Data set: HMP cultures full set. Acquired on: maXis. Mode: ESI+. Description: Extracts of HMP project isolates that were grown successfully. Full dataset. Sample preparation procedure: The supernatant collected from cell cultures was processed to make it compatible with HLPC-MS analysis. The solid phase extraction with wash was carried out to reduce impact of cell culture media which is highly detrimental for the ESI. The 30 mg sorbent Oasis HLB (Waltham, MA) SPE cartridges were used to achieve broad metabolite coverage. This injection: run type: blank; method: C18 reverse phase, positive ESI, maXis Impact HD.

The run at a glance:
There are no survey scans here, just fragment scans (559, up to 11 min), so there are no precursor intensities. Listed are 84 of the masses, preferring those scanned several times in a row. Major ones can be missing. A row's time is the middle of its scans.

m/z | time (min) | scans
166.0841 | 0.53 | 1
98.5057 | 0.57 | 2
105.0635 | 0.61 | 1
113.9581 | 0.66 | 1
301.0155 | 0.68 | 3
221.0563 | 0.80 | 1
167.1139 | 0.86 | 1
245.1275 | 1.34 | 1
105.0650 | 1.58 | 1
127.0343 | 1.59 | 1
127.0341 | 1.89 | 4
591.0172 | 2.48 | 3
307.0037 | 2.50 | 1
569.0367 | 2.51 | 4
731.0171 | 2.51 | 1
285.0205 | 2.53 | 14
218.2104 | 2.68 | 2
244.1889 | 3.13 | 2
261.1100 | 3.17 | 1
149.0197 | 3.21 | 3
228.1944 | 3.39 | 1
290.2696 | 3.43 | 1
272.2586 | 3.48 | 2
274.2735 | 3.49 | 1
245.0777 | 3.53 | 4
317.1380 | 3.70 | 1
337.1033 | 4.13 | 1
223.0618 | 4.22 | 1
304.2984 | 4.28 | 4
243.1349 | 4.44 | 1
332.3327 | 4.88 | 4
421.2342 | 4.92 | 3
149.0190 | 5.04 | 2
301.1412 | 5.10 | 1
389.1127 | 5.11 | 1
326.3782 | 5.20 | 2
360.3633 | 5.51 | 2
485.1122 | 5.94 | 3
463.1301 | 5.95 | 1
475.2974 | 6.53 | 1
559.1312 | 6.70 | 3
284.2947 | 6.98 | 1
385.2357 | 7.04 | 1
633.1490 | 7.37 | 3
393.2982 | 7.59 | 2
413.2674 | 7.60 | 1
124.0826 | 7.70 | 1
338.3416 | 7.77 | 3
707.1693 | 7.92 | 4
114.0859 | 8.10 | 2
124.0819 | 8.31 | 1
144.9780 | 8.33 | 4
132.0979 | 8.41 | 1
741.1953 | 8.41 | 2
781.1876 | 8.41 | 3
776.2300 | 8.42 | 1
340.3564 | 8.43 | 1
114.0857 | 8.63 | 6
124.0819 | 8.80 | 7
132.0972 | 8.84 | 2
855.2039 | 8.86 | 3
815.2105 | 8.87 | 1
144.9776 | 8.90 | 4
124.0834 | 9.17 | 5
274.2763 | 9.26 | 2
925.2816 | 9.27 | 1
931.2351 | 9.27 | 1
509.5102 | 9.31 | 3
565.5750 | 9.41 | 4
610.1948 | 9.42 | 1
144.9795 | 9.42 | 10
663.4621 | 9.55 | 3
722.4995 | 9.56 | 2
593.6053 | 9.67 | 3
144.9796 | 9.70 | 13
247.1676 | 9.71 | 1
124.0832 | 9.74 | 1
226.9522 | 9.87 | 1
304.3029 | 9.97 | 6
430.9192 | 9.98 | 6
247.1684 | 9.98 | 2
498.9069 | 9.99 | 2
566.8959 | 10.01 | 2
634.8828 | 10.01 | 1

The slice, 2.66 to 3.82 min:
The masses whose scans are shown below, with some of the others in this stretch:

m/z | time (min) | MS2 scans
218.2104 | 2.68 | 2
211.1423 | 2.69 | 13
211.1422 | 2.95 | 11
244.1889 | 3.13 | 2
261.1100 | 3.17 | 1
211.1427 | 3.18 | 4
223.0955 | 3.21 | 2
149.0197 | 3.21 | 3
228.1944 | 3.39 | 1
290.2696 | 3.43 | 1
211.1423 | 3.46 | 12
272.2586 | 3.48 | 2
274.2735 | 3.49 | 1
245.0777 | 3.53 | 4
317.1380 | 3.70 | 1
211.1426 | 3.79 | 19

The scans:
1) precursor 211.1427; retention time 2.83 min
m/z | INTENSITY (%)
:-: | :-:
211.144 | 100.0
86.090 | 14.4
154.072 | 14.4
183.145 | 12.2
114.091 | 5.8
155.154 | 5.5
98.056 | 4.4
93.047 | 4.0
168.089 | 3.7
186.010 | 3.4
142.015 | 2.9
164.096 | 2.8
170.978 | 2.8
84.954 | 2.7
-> Tentative composition C11H19N2O2+.

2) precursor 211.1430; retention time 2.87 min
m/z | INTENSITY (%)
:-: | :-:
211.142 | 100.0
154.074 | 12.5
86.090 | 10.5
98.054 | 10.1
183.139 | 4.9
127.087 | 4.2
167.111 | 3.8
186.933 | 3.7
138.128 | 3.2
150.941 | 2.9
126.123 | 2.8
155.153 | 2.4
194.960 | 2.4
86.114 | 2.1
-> Tentative composition C11H19N2O2+. A better scan would help confirm this.

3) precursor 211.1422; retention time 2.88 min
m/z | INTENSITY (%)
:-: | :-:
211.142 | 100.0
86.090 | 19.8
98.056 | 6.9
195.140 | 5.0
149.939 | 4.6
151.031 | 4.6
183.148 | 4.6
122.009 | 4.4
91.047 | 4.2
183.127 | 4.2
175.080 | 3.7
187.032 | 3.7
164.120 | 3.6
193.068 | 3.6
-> The ion is C11H19N2O2+. A better scan would help confirm this.

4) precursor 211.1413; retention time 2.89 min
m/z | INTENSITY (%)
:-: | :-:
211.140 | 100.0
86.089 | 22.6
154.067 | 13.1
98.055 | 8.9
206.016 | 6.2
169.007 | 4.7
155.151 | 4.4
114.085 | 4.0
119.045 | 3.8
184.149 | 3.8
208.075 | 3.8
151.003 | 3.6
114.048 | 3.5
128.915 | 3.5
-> Tentative composition C6H19N4O4+. May be an in-source fragment.

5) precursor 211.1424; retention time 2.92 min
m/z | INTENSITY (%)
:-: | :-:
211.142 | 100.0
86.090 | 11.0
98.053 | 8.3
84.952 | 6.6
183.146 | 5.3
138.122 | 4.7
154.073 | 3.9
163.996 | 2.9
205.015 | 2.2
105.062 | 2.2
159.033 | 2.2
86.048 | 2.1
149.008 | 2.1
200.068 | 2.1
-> The ion is C11H19N2O2+. A better scan would help confirm this.

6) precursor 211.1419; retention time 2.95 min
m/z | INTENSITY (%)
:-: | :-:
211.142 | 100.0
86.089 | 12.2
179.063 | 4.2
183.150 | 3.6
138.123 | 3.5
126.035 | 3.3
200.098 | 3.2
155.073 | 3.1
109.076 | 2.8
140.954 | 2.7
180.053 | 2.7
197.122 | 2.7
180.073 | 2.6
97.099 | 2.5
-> Formula: undetermined. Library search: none.

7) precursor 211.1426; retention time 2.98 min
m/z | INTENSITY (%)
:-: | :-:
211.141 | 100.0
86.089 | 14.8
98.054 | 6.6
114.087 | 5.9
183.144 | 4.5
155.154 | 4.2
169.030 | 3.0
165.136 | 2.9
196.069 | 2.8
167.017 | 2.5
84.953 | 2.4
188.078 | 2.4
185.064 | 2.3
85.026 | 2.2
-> Precursor loses CH2O2 to 165.136. Formula: undetermined. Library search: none.

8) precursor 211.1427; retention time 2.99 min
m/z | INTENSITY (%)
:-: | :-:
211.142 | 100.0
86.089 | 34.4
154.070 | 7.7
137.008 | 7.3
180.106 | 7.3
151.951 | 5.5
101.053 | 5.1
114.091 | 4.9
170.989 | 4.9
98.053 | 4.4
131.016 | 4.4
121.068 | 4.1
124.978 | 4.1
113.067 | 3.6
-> The ion is C11H19N2O2+. A better scan would help confirm this.

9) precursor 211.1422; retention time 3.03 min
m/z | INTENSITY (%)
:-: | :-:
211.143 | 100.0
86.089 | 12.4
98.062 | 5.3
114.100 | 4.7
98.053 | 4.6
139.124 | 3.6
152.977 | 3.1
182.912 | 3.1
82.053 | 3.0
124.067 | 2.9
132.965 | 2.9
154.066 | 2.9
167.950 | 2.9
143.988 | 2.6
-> The ion is C11H19N2O2+. A better scan would help confirm this.

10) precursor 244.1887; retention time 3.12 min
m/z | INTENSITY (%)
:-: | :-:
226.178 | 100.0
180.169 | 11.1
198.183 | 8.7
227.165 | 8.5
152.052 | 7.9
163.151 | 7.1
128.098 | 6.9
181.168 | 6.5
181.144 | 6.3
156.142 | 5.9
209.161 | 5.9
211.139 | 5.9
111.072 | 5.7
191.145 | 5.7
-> C13H26NO3+; most likely C13H25NO3 as [M+H]+. No structure assigned. A better scan would help confirm this. Estimated probability 0.90.
Peak formulas, by exact mass:
- 226.178: C13H24NO2+ loss of H2O
- 227.165: C13H23O3+ loss of NH3
Structure candidates for C13H25NO3 [M+H]+, most likely first:
- 19% N-Undecanoylglycine, CCCCCCCCCCC(=O)NCC(=O)O
- 81% other

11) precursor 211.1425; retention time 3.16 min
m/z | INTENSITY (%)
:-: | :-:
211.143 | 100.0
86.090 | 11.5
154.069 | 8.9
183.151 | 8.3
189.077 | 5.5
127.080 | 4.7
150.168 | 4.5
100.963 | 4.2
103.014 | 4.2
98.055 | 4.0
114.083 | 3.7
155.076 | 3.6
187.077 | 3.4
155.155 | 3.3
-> The ion is C11H19N2O2+. A better scan would help confirm this.

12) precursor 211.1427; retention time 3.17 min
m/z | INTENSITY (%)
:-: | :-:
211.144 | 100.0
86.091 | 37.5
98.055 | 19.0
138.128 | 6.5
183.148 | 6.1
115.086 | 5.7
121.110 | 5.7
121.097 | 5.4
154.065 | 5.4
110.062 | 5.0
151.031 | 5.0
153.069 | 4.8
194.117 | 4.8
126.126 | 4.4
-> The ion is C11H19N2O2+. A better scan would help confirm this.

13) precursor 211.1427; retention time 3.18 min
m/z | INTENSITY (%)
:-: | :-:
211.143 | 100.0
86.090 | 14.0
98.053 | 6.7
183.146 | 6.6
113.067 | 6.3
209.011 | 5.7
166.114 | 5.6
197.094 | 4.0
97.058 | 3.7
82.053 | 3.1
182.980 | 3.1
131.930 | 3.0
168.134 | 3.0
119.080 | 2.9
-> Tentative composition C11H19N2O2+. A better scan would help confirm this.

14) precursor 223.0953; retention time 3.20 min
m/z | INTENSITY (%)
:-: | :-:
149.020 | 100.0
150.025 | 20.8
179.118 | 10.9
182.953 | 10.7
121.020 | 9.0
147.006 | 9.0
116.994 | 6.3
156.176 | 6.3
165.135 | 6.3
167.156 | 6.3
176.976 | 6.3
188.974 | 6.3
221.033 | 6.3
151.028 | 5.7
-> C12H15O4+; most likely C12H14O4 as [M+H]+. No structure assigned. Much of the strong signal is not assigned to this ion.

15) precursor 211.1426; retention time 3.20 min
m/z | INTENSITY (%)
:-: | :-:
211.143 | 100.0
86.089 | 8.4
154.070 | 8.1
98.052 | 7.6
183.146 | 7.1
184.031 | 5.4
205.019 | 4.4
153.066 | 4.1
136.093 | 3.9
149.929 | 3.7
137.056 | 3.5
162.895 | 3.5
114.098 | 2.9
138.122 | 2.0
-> Tentative composition C11H19N2O2+. A better scan would help confirm this.

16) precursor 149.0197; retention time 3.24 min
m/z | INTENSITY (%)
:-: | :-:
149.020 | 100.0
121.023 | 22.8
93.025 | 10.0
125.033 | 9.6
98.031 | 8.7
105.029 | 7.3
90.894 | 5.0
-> Tentative composition C6H6NaO3+. This ion alone may not settle the call.

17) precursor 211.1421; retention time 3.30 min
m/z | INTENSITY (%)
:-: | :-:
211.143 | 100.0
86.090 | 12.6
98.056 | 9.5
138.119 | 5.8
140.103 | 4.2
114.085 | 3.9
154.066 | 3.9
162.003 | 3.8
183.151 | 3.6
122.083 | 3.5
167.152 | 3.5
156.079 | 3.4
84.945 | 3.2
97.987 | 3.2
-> The ion is C11H19N2O2+. A better scan would help confirm this.

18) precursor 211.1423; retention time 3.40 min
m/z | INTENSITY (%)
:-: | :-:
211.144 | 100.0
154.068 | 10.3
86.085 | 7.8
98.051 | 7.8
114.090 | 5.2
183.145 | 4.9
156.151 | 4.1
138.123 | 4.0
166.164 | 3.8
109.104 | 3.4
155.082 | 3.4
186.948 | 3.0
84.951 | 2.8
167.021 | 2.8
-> The ion is C11H19N2O2+. A better scan would help confirm this.

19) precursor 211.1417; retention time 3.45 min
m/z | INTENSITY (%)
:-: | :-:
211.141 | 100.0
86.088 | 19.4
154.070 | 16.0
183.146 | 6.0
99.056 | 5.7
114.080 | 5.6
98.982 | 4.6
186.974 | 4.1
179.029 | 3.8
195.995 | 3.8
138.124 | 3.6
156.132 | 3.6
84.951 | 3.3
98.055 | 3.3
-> Precursor loses CO to 183.146. Formula: undetermined. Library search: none.

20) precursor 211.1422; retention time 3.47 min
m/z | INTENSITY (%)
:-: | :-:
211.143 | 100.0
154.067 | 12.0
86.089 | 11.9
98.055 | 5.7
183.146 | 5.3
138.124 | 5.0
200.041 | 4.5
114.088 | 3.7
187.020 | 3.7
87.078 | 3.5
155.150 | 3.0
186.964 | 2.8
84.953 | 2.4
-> The ion is C11H19N2O2+. A better scan would help confirm this.

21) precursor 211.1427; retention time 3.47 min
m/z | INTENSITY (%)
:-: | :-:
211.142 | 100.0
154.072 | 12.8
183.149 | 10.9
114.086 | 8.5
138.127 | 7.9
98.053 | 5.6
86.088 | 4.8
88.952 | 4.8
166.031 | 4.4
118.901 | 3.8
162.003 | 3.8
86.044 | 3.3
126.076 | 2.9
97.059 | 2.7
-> Formula: undetermined. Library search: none.

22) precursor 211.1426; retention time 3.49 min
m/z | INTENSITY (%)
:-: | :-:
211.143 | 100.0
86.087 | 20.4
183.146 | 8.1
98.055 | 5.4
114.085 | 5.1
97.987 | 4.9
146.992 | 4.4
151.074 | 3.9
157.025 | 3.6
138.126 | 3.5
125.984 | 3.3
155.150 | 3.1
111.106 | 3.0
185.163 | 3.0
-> The ion is C11H19N2O2+. A better scan would help confirm this.

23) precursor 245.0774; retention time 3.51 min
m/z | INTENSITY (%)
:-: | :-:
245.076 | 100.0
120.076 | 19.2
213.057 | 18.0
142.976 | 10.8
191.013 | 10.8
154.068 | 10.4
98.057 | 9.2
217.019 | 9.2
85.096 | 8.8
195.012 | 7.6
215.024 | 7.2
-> Tentative composition C12H14NaO4+. A better scan would help confirm this.

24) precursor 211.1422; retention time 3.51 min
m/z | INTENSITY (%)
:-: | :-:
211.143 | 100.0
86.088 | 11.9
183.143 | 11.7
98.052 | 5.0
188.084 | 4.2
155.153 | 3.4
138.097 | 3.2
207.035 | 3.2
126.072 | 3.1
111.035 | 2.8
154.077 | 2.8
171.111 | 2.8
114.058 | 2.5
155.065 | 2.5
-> The ion is C11H19N2O2+. A better scan would help confirm this.

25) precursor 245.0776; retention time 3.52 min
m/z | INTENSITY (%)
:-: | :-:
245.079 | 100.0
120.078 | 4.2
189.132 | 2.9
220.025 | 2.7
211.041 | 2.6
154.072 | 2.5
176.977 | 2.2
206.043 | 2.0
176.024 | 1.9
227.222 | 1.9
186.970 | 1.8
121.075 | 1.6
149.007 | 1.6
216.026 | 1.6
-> Tentative composition C12H14NaO4+. A better scan would help confirm this.

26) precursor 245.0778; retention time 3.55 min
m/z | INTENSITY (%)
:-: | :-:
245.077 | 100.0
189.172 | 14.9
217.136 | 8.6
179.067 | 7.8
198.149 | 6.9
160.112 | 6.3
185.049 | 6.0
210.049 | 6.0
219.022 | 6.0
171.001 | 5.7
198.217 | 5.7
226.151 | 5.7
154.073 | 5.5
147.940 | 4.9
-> Tentative composition C12H14NaO4+. A better scan would help confirm this.

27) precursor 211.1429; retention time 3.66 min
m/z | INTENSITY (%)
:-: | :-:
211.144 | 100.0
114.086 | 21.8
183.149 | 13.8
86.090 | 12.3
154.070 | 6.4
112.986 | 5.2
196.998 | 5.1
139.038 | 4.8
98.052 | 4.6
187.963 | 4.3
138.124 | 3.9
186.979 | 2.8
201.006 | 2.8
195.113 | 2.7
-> The ion is C11H19N2O2+.

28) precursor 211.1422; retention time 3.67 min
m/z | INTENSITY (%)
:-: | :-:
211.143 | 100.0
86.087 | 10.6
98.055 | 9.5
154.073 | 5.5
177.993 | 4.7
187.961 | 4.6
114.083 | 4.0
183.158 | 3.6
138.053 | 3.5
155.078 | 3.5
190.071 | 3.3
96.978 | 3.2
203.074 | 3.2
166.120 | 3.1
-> The ion is C11H19N2O2+. A better scan would help confirm this.

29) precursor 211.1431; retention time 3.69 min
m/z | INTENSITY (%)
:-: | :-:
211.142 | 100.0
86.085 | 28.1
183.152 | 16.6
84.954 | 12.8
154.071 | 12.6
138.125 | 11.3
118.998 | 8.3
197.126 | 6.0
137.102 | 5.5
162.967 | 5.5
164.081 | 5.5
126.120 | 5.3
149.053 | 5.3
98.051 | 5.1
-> The ion is C11H19N2O2+. A better scan would help confirm this.

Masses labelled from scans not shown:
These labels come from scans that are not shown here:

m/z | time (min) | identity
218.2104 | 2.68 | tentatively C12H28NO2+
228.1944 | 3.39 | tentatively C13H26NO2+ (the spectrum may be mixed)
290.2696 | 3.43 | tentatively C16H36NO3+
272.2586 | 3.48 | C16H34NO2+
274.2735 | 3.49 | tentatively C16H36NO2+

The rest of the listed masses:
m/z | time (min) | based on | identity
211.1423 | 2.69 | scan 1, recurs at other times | tentatively C11H19N2O2+ (perhaps background, or a peak's tail)
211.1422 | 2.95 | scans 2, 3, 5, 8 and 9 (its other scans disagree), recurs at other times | tentatively C11H19N2O2+ (perhaps background, or a peak's tail)
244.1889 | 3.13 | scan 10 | probably C13H25NO3 [M+H]+
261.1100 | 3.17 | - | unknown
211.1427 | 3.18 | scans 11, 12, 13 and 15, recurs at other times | probably C11H19N2O2+ (perhaps background, or a peak's tail)
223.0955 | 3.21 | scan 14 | probably C12H14O4 [M+H]+ (the spectrum may be mixed)
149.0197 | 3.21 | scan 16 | tentatively C6H6NaO3+
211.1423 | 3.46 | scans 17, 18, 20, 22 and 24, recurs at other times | probably C11H19N2O2+ (perhaps background, or a peak's tail)
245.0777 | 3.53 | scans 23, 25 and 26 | tentatively C12H14NaO4+
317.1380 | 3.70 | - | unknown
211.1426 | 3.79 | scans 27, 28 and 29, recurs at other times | probably C11H19N2O2+ (perhaps background, or a peak's tail)